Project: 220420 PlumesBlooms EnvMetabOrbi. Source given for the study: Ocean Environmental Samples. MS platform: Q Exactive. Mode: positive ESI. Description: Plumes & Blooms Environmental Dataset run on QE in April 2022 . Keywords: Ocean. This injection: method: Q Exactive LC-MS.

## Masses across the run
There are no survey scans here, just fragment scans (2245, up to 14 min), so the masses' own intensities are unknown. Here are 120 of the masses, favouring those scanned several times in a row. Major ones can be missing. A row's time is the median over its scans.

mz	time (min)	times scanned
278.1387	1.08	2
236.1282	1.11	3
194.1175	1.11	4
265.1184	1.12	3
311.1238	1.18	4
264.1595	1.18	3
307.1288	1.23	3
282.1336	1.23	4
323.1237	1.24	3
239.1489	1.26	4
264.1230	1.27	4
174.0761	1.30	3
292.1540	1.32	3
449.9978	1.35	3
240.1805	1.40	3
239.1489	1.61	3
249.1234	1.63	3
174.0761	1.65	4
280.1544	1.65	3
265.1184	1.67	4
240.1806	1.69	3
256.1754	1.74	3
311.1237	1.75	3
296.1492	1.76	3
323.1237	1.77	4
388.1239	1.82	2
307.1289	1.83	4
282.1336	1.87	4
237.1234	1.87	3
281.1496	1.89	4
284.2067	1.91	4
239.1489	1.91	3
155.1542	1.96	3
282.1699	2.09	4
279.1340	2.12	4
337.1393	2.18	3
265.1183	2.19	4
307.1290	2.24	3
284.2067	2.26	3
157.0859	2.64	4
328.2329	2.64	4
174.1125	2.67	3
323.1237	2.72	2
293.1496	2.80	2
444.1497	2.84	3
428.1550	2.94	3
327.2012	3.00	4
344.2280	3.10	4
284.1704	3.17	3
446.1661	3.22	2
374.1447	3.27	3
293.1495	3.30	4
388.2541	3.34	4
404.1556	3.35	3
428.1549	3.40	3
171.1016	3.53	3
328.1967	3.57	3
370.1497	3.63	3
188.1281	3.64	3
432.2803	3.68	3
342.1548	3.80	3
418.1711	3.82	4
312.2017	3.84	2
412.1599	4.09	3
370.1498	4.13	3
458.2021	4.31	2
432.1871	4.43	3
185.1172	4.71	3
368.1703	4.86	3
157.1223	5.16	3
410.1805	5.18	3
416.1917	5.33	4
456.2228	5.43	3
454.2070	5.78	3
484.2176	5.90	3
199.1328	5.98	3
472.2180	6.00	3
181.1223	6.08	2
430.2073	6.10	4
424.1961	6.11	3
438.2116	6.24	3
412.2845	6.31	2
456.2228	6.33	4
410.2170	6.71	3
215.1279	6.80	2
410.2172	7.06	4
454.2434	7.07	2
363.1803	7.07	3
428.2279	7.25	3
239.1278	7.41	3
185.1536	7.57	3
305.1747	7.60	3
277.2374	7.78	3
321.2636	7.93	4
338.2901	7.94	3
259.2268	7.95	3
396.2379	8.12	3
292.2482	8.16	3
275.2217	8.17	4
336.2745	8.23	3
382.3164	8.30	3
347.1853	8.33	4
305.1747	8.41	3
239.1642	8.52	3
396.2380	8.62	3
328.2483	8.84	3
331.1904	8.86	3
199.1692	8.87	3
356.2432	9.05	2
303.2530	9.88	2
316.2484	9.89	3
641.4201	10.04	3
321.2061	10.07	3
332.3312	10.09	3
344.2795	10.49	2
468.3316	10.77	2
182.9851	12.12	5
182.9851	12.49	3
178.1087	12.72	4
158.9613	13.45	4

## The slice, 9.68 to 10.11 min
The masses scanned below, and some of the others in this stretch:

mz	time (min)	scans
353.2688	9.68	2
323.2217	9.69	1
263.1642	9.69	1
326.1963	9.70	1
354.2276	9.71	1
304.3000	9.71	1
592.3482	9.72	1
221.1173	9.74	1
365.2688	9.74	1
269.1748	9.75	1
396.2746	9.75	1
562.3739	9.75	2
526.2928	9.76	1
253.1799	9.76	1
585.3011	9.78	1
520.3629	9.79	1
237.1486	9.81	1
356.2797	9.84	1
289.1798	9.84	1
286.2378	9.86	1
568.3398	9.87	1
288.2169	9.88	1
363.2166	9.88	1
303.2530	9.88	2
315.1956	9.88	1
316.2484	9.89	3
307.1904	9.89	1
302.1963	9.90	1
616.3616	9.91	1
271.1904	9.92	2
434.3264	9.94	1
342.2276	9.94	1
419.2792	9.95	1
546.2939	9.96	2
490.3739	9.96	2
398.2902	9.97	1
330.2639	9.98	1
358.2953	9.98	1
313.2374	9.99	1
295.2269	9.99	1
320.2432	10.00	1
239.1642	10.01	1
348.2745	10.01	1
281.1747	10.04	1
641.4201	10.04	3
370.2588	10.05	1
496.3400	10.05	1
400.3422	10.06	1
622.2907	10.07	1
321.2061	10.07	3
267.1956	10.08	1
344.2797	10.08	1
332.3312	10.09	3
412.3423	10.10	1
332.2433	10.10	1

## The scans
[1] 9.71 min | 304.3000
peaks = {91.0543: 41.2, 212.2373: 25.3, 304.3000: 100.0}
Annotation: Assigned ions: 212.2373 C14H30N+, 91.0543 C7H7+. Benzododecinium, CCCCCCCCCCCC[N+](C)(C)Cc1ccccc1 or a close isomer (C21H38N, [M]+). Likely class: Benzene and substituted derivatives.

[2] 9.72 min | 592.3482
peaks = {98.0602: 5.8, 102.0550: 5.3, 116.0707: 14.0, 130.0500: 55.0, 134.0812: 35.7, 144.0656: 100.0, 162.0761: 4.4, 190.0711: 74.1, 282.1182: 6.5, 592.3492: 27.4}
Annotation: Fragments with one fitting formula: 144.0656 C6H10NO3+, 134.0812 C5H12NO3+, 130.0500 C5H8NO3+, 116.0707 C5H10NO2+, 98.0602 C5H8NO+. Candidate ion formulas, none certain: C32H50NO9+, score 0.85. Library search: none.

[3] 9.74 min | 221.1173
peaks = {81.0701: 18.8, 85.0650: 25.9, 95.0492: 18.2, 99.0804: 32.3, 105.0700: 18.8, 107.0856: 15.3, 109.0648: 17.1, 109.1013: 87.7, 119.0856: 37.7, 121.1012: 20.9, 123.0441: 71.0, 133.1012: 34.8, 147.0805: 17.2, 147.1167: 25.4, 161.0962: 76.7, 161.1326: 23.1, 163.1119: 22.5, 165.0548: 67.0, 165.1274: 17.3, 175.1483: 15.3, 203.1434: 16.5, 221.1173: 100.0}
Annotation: Peaks explained: 161.0962 C11H13O+, 123.0441 C7H7O2+, 109.1013 C8H13+. Composition C13H17O3+; not identified further.

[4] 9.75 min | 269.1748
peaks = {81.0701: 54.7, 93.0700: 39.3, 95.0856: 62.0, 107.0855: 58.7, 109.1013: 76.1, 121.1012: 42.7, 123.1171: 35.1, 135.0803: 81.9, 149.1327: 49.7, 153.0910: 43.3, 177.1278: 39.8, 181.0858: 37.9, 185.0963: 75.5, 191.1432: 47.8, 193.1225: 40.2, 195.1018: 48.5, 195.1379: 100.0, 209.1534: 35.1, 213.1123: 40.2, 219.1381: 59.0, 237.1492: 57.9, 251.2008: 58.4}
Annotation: Composition C15H25O4+; not identified further.

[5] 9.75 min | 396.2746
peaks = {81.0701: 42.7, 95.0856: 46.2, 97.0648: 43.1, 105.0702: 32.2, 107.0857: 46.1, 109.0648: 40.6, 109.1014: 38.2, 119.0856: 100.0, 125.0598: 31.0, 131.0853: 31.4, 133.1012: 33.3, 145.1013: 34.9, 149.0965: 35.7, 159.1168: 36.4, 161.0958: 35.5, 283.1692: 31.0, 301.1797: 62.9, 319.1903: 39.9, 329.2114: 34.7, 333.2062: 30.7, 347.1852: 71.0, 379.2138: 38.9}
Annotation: [M+NH4]+ of C22H34O5; probably CC(=O)OCC1=CC(=O)CC2C1(C)CCC(C)C2(C)CCC(C)CC(=O)O or a near isomer.
Structure candidates for C22H34O5 [M+NH4]+, most likely first:
CC(=O)OCC1=CC(=O)CC2C1(C)CCC(C)C2(C)CCC(C)CC(=O)O 32%
COC(=O)C1=CCCC(C(=O)OC)C2CC(CCC(C)=CCC1)C(C)(C)O2 4%
something else 64%

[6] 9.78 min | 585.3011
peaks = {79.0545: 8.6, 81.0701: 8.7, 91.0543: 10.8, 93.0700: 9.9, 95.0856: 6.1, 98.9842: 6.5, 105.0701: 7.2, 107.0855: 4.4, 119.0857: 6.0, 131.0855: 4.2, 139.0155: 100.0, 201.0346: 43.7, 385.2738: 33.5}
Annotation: Fragments with one fitting formula: 105.0701 C8H9+, 93.0700 C7H9+, 91.0543 C7H7+, 81.0701 C6H9+, 79.0545 C6H7+. Formula: undetermined. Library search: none.

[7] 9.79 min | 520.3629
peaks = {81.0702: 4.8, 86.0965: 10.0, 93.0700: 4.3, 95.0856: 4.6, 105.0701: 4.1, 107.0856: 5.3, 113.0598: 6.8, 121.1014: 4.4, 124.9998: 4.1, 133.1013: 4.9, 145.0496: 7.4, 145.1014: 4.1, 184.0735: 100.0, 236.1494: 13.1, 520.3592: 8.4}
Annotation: Candidate ion formulas, none certain: C30H50NO6+, score 0.88. Assuming C30H50NO6+: peaks explained: 236.1494 C10H22NO5+, 86.0965 C5H12N+. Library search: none.

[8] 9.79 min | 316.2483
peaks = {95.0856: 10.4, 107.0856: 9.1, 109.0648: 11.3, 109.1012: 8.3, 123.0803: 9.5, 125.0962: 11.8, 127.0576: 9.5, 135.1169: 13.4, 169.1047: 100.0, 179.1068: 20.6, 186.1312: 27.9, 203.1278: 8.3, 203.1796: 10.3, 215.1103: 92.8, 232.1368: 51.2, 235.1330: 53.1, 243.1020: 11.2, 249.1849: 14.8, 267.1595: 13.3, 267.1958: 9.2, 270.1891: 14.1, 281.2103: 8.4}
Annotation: Likely formula C17H30O4 ([M+NH4]+, ion C17H34NO4+). Much of the strong signal is not assigned to this ion.

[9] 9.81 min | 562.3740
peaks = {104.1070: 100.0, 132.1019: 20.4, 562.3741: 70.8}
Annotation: [M+H]+ of C32H51NO7; a weak lead is LDGCC 22:6, CCC=CCC=CCC=CCC=CCC=CCC=CCCC(=O)OCC(O)COC(OCC[N+](C)(C)C)C(=O)[O-] or something close to it. Likely class: Glycerolipids.

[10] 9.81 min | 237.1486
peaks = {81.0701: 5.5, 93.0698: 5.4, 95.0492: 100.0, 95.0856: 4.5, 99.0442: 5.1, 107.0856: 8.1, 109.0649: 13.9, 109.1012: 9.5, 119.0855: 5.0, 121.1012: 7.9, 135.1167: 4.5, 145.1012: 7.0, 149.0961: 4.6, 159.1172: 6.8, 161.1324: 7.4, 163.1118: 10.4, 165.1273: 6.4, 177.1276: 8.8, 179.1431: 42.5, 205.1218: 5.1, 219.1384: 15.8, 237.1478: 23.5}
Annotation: Composition C14H21O3+; not identified further.

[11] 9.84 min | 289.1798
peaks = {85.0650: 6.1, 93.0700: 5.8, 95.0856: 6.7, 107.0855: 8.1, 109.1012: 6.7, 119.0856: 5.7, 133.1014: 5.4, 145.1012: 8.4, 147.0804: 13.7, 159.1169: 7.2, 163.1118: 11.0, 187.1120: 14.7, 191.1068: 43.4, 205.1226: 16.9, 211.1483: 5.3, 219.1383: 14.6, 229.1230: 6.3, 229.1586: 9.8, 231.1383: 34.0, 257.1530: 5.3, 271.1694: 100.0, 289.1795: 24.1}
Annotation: Composition C18H25O3+; not identified further.

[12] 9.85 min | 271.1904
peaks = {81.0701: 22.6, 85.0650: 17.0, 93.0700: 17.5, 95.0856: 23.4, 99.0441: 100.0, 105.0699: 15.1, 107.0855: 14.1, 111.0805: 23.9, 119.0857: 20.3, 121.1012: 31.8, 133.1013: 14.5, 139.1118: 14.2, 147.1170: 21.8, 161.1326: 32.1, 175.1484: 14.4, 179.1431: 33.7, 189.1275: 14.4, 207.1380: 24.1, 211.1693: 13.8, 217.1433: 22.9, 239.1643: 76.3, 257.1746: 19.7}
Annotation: Peaks explained: 239.1643 C14H23O3+, 207.1380 C13H19O2+, 179.1431 C12H19O+, 161.1326 C12H17+, 121.1012 C9H13+, 99.0441 C5H7O2+. Likely formula C15H26O4 ([M+H]+, ion C15H27O4+).

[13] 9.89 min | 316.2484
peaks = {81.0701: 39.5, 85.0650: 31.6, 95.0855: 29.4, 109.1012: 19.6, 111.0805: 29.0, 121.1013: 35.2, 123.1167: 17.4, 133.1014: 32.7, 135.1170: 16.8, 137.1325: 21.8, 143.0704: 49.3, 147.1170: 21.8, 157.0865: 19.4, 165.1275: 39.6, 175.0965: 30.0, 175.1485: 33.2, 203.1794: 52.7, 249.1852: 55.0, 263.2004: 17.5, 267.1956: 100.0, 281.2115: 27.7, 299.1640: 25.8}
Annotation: Composition C17H34NO4+; not identified further.

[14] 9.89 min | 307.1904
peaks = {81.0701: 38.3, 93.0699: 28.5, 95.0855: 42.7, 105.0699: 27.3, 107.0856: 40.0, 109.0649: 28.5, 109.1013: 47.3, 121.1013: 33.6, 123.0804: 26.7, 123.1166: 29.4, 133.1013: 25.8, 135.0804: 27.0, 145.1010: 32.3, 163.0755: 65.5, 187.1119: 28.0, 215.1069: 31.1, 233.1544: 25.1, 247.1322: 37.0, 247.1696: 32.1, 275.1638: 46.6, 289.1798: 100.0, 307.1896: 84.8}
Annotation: Composition C18H27O4+; not identified further.

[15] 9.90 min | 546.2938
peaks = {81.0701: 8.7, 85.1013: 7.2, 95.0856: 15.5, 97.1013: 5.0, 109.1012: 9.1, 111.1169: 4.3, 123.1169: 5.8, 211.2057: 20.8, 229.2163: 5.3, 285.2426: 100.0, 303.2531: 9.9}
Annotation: A weak lead: SQMG 14:0, C23H44O11S, [M+NH4]+.

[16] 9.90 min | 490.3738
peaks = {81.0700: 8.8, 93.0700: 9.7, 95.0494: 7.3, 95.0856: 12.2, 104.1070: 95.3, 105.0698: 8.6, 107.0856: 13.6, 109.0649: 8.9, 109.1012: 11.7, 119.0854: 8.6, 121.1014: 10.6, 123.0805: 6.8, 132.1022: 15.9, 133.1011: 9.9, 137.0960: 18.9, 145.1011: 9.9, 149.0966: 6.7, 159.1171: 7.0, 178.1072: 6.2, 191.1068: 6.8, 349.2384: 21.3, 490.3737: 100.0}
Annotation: Best ion formula, uncertain: C26H52NO7+.

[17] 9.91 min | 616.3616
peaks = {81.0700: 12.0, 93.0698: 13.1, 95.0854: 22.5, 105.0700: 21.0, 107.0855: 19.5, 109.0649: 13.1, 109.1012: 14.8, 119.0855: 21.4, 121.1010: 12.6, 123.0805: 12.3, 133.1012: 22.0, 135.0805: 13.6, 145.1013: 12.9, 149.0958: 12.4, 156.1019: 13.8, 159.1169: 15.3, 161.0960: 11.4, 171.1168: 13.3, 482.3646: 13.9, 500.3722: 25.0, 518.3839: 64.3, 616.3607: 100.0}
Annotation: Precursor loses H3PO4 to 518.3839. Fragments with one fitting formula: 159.1169 C12H15+, 119.0855 C9H11+, 107.0855 C8H11+, 105.0700 C8H9+, 95.0854 C7H11+. Candidate ion formulas, none certain: C31H55NO9P+, score 0.43. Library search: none.

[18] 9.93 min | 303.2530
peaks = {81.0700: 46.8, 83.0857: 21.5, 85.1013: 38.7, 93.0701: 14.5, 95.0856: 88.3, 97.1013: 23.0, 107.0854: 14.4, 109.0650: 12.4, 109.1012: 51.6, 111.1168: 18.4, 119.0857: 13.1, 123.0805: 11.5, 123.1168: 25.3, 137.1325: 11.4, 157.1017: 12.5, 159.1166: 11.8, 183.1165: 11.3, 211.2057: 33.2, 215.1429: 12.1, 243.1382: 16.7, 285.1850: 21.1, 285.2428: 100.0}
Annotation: Precursor loses H2O to 285.2428. Assigned product ions: 285.2428 C17H33O3+, 95.0856 C7H11+. A weak lead: MG 14:0, C17H34O4, [M+H]+.

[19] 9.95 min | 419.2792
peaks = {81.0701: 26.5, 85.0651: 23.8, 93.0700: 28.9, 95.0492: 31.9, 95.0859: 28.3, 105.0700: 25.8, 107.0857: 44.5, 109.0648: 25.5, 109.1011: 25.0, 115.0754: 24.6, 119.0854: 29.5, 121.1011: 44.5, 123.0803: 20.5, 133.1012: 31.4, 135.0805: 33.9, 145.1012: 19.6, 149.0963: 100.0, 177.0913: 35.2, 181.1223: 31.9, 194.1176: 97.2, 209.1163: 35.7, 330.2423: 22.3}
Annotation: Fragments with one fitting formula: 149.0963 C10H13O+, 135.0805 C9H11O+, 121.1011 C9H13+, 107.0857 C8H11+, 95.0492 C6H7O+. Formula: undetermined. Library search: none.

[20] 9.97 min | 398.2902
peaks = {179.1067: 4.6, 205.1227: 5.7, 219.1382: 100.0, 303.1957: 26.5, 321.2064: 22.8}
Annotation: Best ion formula, uncertain: C22H40NO5+. This scan alone may not settle the call. Much of the strong signal is not assigned to this ion.

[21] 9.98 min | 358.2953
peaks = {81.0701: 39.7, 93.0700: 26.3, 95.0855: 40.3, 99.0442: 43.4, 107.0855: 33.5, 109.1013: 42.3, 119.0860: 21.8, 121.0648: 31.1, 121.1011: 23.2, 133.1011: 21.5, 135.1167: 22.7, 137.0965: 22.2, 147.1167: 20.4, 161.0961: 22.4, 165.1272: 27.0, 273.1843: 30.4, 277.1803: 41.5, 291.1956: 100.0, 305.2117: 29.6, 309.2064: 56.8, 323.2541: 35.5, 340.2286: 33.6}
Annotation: Best ion formula, uncertain: C20H40NO4+. This scan alone may not settle the call.

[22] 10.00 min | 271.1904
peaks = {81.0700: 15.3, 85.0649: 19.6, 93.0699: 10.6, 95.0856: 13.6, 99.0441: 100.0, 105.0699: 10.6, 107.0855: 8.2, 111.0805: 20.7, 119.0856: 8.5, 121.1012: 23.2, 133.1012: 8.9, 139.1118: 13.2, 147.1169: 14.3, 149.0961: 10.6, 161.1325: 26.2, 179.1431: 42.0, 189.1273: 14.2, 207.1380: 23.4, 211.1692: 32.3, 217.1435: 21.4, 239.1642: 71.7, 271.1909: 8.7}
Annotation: Composition C15H27O4+; not identified further.

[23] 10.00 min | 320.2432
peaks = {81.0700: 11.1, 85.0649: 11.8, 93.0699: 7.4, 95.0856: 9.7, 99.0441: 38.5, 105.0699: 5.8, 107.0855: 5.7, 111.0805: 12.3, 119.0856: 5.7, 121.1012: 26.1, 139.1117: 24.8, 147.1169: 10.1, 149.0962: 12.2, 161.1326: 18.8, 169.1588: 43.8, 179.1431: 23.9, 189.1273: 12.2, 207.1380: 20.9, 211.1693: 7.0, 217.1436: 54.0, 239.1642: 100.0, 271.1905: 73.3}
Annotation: Peaks explained: 271.1905 C15H27O4+, 239.1642 C14H23O3+, 217.1436 C11H21O4+. Best ion formula, uncertain: C16H34NO5+.

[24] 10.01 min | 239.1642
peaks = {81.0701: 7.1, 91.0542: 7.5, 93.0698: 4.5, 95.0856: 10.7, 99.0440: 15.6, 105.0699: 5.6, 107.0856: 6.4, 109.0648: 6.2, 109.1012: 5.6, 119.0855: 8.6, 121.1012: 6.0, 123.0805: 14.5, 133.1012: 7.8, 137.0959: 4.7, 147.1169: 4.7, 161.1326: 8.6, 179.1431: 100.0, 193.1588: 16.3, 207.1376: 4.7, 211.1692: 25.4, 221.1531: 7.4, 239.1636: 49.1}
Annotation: Composition C14H23O3+; not identified further.

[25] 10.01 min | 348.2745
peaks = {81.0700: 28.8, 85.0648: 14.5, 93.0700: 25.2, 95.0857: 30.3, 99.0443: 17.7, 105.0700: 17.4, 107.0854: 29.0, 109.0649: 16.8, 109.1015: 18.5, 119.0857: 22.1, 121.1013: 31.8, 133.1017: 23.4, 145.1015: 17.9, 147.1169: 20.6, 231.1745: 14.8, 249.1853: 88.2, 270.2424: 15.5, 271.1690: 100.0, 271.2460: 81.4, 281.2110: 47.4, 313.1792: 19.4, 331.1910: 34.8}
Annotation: Composition C18H38NO5+; not identified further. Another ion of the same compound would help confirm this.

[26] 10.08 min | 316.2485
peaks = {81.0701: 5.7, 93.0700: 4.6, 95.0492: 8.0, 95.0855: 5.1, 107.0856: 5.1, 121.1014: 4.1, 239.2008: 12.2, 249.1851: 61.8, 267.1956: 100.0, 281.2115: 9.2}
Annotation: Assigned product ions: 267.1956 C16H27O3+, 249.1851 C16H25O2+. Composition C17H34NO4+; not identified further.

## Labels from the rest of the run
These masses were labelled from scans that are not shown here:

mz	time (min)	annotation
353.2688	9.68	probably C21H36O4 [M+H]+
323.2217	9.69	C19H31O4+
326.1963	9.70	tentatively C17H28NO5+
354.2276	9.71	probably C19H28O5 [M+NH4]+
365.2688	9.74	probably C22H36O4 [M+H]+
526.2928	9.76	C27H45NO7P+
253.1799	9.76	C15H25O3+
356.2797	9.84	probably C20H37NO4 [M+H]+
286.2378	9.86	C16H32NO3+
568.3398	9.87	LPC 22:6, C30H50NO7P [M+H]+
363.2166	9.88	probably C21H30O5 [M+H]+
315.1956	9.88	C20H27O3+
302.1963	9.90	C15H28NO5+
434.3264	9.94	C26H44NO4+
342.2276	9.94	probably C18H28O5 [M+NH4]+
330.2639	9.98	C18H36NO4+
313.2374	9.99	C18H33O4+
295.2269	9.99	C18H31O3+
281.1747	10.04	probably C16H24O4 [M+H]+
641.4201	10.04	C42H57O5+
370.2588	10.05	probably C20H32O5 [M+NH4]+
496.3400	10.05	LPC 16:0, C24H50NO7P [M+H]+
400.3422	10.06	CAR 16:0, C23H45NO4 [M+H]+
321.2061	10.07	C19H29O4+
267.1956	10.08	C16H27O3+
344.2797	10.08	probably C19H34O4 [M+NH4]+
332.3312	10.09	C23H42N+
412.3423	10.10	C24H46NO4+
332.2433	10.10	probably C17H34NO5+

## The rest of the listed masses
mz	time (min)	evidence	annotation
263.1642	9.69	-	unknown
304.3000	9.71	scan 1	Benzododecinium or an isomer, C21H38N [M]+, usually a lab contaminant
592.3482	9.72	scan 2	unknown
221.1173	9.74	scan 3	C13H17O3+
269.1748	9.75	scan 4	C15H25O4+
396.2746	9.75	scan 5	likely CC(=O)OCC1=CC(=O)CC2C1(C)CCC(C)C2(C)CCC(C)CC(=O)O or an isomer, C22H34O5 [M+NH4]+
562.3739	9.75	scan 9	tentatively LDGCC 22:6 or an isomer, C32H51NO7 [M+H]+
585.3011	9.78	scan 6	unknown
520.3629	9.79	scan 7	unknown
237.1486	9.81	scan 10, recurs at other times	C14H21O3+ (perhaps background, or a peak's tail)
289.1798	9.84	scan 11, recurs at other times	C18H25O3+ (perhaps background, or a peak's tail)
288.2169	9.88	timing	probably [M+NH4]+ of the molecule that gives 271.1904 (C15H26O4)
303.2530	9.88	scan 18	tentatively MG 14:0, C17H34O4 [M+H]+
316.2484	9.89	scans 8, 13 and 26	probably C17H30O4 [M+NH4]+ (the spectrum may be mixed)
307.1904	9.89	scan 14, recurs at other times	C18H27O4+ (perhaps background, or a peak's tail)
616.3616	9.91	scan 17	unknown
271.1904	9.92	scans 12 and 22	probably C15H26O4 [M+H]+
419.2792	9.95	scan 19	unknown
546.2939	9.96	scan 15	tentatively SQMG 14:0, C23H44O11S [M+NH4]+
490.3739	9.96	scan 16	tentatively C26H52NO7+
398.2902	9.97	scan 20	tentatively C22H40NO5+ (the spectrum may be mixed)
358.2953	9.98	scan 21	tentatively C20H40NO4+
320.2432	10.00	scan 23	tentatively C16H34NO5+
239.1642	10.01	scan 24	C14H23O3+
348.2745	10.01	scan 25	probably C18H38NO5+
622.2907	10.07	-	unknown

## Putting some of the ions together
- At 9.92 min, 2 masses probably come from one molecule, C15H26O4: 271.1904 [M+H]+ and 288.2169 [M+NH4]+.